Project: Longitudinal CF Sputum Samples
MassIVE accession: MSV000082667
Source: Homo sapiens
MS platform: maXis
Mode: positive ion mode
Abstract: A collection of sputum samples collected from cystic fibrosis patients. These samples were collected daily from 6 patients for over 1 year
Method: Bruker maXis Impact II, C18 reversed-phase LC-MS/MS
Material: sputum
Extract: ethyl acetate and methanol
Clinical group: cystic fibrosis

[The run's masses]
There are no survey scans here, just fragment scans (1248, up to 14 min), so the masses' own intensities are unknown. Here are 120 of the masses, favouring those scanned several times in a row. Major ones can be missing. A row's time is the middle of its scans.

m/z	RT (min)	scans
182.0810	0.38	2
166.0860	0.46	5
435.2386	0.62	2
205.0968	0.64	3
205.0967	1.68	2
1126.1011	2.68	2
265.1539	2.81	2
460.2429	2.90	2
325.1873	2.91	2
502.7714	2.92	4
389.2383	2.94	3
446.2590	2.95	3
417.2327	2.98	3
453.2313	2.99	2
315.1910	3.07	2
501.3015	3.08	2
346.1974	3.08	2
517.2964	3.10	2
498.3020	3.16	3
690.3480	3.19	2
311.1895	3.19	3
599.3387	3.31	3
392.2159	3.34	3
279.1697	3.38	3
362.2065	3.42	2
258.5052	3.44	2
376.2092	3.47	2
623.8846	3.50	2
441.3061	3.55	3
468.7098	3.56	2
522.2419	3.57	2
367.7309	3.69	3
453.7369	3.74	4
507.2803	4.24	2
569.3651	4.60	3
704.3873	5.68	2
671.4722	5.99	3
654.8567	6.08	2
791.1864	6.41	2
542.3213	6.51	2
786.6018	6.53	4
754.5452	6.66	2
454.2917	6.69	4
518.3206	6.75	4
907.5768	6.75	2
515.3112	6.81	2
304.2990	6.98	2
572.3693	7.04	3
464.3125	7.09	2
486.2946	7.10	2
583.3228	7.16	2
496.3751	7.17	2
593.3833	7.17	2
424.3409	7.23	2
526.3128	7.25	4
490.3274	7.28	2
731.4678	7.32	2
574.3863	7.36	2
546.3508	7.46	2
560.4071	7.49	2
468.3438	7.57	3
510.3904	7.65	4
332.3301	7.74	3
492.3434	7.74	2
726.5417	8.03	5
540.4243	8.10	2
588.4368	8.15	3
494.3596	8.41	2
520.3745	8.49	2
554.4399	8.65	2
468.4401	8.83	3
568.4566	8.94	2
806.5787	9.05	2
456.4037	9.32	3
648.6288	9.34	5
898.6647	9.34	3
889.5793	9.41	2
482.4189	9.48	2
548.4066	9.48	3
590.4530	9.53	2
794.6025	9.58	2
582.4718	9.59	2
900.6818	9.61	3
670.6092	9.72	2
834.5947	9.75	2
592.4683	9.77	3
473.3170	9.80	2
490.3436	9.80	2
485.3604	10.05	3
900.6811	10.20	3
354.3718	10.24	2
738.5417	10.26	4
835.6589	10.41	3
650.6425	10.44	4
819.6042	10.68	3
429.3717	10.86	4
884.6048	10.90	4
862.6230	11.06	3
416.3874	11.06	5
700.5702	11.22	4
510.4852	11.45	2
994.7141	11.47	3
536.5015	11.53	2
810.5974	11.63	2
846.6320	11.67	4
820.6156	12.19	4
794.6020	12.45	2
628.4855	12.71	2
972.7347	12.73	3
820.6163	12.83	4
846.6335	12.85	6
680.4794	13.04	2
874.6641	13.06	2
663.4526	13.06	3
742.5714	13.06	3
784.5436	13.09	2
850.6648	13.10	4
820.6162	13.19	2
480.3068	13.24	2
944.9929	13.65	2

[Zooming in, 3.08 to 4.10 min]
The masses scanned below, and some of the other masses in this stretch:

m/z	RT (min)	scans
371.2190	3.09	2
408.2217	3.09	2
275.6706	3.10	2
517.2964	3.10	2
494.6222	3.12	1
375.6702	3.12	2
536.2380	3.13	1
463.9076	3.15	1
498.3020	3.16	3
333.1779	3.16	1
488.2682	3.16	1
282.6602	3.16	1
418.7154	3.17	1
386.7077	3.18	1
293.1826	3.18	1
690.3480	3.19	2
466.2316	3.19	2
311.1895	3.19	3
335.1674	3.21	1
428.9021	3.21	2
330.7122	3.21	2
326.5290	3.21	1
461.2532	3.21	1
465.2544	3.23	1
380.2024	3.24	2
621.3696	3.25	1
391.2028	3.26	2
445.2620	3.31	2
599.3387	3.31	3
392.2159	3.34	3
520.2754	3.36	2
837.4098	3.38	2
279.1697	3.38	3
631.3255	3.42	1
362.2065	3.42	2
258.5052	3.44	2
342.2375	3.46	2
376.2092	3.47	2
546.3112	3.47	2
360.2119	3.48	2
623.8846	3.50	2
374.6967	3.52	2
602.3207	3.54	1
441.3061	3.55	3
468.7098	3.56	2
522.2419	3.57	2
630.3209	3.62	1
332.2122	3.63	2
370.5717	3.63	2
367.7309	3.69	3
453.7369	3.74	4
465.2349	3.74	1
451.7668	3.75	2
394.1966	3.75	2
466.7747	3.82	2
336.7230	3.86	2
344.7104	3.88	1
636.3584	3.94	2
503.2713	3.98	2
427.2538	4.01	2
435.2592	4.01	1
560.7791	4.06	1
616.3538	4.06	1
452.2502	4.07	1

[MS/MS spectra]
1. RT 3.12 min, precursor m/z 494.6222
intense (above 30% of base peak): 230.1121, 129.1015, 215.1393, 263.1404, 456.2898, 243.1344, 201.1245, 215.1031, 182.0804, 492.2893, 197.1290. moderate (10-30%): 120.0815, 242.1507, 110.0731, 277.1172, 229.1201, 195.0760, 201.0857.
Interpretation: Unknown.

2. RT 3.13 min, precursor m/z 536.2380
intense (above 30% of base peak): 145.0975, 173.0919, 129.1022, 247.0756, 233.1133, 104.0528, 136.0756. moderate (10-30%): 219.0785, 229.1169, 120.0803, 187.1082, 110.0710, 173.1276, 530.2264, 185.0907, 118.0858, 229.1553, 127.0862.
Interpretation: Best ion formula, uncertain: C21H38N5O9S+. (p = 0.50).
Fragment ions: 247.0756: C17H11O2+; 233.1133: C9H17N2O5+; 229.1553: C11H21N2O3+; 229.1169: C8H15N5O3+•; 187.1082: C8H15N2O3+; 185.0907: C6H11N5O2+•; 173.1276: C8H17N2O2+; 173.0919: C7H13N2O3+; 145.0975: C6H13N2O2+; 136.0756: C8H10NO+; 129.1022: C6H13N2O+; 127.0862: C6H11N2O+; 120.0803: C8H10N+; 118.0858: C5H12NO2+; 110.0710: C5H8N3+; 104.0528: C4H10NS+

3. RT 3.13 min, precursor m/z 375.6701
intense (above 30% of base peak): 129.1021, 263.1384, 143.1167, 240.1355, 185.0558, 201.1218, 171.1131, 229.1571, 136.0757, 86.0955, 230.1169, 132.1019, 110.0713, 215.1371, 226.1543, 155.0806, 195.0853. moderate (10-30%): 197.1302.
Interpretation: Fragments with one fitting formula: 136.0757 C8H10NO+, 132.1019 C6H14NO2+, 129.1021 C6H13N2O+, 110.0713 C5H8N3+.

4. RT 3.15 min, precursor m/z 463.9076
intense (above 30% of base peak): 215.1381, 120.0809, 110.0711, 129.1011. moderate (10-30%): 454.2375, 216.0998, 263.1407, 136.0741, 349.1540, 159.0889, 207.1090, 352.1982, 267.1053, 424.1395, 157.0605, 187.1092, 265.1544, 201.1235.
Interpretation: Fragments with one fitting formula: 157.0605 C6H9N2O3+, 120.0809 C8H10N+, 110.0711 C5H8N3+.

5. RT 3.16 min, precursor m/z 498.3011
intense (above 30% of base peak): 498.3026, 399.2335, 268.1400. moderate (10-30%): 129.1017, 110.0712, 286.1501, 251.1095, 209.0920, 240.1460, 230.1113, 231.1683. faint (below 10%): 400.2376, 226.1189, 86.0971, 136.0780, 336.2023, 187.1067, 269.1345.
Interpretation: Ion C22H40N7O6+, likely [M+H]+ of C22H39N7O6; structure open. (p = 0.75).
Fragment ions: 498.3026: C22H40N7O6+ (precursor); 399.2335: C17H31N6O5+ loss of C5H9NO; 336.2023: C16H26N5O3+ loss of C6H14N2O3; 286.1501: C11H20N5O4+; 269.1345: C10H17N6O3+; 268.1400: C11H18N5O3+; 251.1095: C6H15N6O5+; 240.1460: C10H18N5O2+; 230.1113: C7H14N6O3+•; 226.1189: C10H16N3O3+; 209.0920: C10H13N2O3+; 187.1067: C8H15N2O3+; 129.1017: C6H13N2O+; 110.0712: C5H8N3+; 86.0971: C5H12N+
Structure candidates for C22H39N7O6 [M+H]+, most likely first: CC(C)CC(NC(=O)C(CCCNC(=N)N)NC(=O)C1CCC(=O)N1)C(=O)NC(C(=O)O)C(C)C (in silico), p=0.09; CCC(C)C(NC(=O)C(CCCNC(=N)N)NC(=O)C1CCC(=O)N1)C(=O)NC(C(=O)O)C(C)C (in silico), p=0.04; other, p=0.87

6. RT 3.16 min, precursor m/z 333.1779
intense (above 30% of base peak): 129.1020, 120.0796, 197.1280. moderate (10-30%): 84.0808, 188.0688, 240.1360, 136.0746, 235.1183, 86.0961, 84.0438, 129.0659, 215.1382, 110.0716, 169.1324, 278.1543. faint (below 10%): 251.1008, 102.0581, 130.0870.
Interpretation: Fragments with one fitting formula: 129.1020 C6H13N2O+, 129.0659 C5H9N2O2+, 86.0961 C5H12N+, 84.0808 C5H10N+, 84.0438 C4H6NO+.

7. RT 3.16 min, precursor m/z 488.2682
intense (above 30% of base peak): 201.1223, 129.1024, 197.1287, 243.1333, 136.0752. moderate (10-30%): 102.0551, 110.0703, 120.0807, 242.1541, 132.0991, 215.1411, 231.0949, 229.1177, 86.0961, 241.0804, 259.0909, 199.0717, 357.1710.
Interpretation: Fragments with one fitting formula: 129.1024 C6H13N2O+, 120.0807 C8H10N+, 102.0551 C4H8NO2+, 86.0961 C5H12N+.

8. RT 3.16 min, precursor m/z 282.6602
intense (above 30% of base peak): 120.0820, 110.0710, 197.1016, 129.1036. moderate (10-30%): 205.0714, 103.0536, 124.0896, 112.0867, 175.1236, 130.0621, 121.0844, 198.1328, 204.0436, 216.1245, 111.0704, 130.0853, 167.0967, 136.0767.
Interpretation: Unassigned.

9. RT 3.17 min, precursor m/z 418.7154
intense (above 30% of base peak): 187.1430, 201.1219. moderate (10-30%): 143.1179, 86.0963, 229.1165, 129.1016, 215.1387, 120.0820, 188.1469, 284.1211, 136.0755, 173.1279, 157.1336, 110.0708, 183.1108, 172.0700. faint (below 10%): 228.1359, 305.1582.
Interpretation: Fragments with one fitting formula: 157.1336 C8H17N2O+, 143.1179 C7H15N2O+, 136.0755 C8H10NO+, 110.0708 C5H8N3+, 86.0963 C5H12N+.

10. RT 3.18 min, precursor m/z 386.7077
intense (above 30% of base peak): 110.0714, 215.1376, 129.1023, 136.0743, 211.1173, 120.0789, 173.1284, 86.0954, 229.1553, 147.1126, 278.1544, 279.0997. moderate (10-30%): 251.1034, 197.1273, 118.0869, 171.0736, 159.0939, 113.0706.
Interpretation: Fragments with one fitting formula: 173.1284 C8H17N2O2+, 147.1126 C6H15N2O2+, 129.1023 C6H13N2O+, 113.0706 C5H9N2O+.

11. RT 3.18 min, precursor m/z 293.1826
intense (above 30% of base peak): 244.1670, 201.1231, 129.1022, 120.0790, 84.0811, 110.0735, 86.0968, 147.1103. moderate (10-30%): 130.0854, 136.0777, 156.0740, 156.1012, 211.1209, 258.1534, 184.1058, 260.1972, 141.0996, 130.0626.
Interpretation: Fragments with one fitting formula: 129.1022 C6H13N2O+, 86.0968 C5H12N+, 84.0811 C5H10N+.

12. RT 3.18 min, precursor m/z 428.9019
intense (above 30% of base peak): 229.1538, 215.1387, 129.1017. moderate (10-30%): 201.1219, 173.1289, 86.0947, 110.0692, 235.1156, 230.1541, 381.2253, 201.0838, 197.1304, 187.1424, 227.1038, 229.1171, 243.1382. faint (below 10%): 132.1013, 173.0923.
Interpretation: Unknown.

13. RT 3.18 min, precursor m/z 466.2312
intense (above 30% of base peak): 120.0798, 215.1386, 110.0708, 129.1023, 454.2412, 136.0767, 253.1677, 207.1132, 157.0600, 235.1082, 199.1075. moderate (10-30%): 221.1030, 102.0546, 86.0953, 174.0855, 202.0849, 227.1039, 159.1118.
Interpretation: Best ion formula, uncertain: C21H32N5O7+. A better scan would help confirm this. (p = 0.50).
Fragment ions: 253.1677: C14H23NO3+•; 235.1082: C12H15N2O3+; 221.1030: C10H13N4O2+; 215.1386: C10H19N2O3+; 207.1132: C11H15N2O2+; 202.0849: C10H10N4O+•; 199.1075: C9H15N2O3+; 159.1118: C7H15N2O2+; 157.0600: C6H9N2O3+; 129.1023: C6H13N2O+; 120.0798: C8H10N+; 110.0708: C5H8N3+; 102.0546: C4H8NO2+

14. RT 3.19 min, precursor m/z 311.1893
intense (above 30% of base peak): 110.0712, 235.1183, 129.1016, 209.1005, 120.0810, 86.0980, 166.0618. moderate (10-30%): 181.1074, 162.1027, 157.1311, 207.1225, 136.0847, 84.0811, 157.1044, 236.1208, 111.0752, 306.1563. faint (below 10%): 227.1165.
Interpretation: Fragments with one fitting formula: 120.0810 C8H10N+, 110.0712 C5H8N3+, 84.0811 C5H10N+.

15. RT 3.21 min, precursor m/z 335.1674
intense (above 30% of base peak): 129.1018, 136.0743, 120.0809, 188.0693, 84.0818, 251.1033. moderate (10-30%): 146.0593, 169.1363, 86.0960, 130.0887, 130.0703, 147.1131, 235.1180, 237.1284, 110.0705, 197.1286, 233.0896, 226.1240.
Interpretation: Fragments with one fitting formula: 147.1131 C6H15N2O2+, 120.0809 C8H10N+, 110.0705 C5H8N3+, 86.0960 C5H12N+.

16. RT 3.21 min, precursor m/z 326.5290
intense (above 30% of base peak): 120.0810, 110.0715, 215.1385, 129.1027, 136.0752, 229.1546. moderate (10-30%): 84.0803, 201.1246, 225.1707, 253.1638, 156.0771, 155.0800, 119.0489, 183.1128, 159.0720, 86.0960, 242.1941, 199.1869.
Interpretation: Fragments with one fitting formula: 120.0810 C8H10N+, 86.0960 C5H12N+, 84.0803 C5H10N+.

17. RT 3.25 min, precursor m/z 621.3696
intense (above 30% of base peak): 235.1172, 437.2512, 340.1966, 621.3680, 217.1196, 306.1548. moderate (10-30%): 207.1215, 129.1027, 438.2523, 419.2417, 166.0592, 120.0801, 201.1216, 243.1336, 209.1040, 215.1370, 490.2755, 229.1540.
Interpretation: Ion C29H49N8O7+, likely [M+H]+ of C29H48N8O7; structure open. (p = 0.90). Class: Polypeptides.
Fragment ions: 621.3680: C29H49N8O7+ (precursor); 490.2755: C23H36N7O5+ loss of C6H13NO2; 340.1966: C15H26N5O4+; 243.1336: C11H19N2O4+; 235.1172: C10H19O6+; 229.1540: C11H21N2O3+; 217.1196: C10H13N6+; 209.1040: C9H13N4O2+; 129.1027: C6H13N2O+; 120.0801: C8H10N+

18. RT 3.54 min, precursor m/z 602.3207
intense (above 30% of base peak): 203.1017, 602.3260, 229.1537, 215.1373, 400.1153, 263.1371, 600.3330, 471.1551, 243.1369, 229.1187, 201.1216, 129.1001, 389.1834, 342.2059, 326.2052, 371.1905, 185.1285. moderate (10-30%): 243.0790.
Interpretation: No confident match or formula.

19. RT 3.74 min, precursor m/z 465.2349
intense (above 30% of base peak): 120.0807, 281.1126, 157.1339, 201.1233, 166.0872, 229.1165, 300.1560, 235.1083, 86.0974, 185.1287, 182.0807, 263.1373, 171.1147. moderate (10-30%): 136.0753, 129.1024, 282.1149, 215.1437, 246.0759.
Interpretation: Ion C22H33N4O7+, likely [M+H]+ of C22H32N4O7; structure open. (p = 0.94).
Fragment ions: 300.1560: C13H22N3O5+ loss of C9H11NO2; 281.1126: C13H17N2O5+ loss of C9H16N2O2; 246.0759: C13H12NO4+; 235.1083: C12H15N2O3+; 215.1437: C15H19O+; 201.1233: C9H17N2O3+; 185.1287: C9H17N2O2+; 182.0807: C9H12NO3+; 157.1339: C8H17N2O+; 136.0753: C8H10NO+; 129.1024: C6H13N2O+; 120.0807: C8H10N+
Structure candidates for C22H32N4O7 [M+H]+, most likely first: CC(C)CC(NC(=O)C(C)N)C(=O)NC(CC(=O)O)C(=O)NC(Cc1ccccc1)C(=O)O (in silico), p=0.13; CCC(C)C(NC(=O)C(C)N)C(=O)NC(CC(=O)O)C(=O)NC(Cc1ccccc1)C(=O)O (in silico), p=0.03; other, p=0.84

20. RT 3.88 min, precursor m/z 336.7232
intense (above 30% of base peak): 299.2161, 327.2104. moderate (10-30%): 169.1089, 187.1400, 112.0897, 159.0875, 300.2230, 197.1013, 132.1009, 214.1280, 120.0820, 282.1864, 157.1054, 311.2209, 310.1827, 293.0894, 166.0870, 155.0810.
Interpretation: Not annotated.

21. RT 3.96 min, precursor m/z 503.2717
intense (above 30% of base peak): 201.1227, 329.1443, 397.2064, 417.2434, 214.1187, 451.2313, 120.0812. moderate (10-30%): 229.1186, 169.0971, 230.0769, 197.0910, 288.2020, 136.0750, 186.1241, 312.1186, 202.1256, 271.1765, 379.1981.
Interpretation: Fragments with one fitting formula: 169.0971 C8H13N2O2+, 120.0812 C8H10N+.

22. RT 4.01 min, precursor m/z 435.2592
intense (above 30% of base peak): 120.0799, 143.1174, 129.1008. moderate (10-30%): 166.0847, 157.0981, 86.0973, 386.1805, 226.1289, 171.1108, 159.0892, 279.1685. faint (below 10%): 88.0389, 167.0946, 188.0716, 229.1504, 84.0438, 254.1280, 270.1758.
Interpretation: Best ion formula, uncertain: C22H35N4O5+. A better scan would help confirm this. (p = 0.84).
Fragment ions: 166.0847: C7H10N4O+•; 143.1174: C7H15N2O+; 120.0799: C8H10N+; 88.0389: C3H6NO2+; 86.0973: C5H12N+; 84.0438: C4H6NO+

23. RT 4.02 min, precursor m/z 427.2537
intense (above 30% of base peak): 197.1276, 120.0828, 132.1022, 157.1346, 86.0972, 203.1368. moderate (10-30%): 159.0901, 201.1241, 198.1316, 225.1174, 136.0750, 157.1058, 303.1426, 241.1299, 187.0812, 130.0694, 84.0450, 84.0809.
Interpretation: Best ion formula, uncertain: C20H35N4O6+.

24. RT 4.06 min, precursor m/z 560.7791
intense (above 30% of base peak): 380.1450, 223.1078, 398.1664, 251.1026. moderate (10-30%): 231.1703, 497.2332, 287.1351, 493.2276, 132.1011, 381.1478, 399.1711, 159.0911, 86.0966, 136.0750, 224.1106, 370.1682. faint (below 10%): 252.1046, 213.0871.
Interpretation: Fragments with one fitting formula: 159.0911 C10H11N2+, 86.0966 C5H12N+.

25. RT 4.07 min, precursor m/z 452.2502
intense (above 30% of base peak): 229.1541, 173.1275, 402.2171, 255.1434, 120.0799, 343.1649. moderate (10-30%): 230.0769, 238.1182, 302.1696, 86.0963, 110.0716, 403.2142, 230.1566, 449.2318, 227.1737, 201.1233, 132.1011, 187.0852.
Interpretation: Best ion formula, uncertain: C20H38NO10+. This spectrum alone may not be enough to confirm it. Some main peaks are unassigned, so the spectrum may be mixed.

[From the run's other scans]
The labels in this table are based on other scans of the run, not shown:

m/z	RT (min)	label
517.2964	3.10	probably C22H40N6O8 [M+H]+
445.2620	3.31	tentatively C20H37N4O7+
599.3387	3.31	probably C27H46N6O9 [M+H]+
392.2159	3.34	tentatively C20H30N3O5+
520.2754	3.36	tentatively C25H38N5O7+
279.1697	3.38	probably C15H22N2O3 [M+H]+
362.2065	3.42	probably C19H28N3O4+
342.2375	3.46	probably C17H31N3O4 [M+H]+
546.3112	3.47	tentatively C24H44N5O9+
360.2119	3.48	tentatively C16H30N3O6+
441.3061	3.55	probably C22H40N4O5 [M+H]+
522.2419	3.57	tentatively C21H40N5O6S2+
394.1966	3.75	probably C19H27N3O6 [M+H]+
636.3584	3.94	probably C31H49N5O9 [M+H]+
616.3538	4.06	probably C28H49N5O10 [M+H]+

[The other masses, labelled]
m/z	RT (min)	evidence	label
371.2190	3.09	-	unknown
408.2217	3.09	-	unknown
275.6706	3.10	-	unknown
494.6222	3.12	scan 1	unknown
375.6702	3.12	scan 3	unknown
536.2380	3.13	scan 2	tentatively C21H38N5O9S+
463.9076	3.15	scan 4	unknown
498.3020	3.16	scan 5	probably C22H39N7O6 [M+H]+
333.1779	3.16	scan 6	unknown
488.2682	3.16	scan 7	unknown
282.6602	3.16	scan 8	unknown
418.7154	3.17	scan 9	unknown
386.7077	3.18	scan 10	unknown
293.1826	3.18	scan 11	unknown
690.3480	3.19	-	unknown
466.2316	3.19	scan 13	tentatively C21H32N5O7+
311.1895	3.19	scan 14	unknown
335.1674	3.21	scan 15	unknown
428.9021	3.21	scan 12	unknown
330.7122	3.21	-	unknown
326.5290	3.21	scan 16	unknown
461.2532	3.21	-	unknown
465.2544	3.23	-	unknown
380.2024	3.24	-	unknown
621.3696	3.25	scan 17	probably C29H48N8O7 [M+H]+
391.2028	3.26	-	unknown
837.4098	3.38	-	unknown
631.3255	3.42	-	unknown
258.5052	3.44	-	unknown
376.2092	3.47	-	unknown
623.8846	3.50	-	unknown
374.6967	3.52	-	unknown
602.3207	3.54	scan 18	unknown
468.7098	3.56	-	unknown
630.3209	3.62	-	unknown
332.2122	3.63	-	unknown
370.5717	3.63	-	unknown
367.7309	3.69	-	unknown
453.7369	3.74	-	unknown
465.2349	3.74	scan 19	probably C22H32N4O7 [M+H]+
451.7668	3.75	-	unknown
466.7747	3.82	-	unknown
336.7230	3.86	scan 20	unknown
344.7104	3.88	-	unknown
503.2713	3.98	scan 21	unknown
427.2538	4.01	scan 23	tentatively C20H35N4O6+
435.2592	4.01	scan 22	tentatively C22H35N4O5+
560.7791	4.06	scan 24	unknown
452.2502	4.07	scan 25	tentatively C20H38NO10+ (the spectrum may be mixed)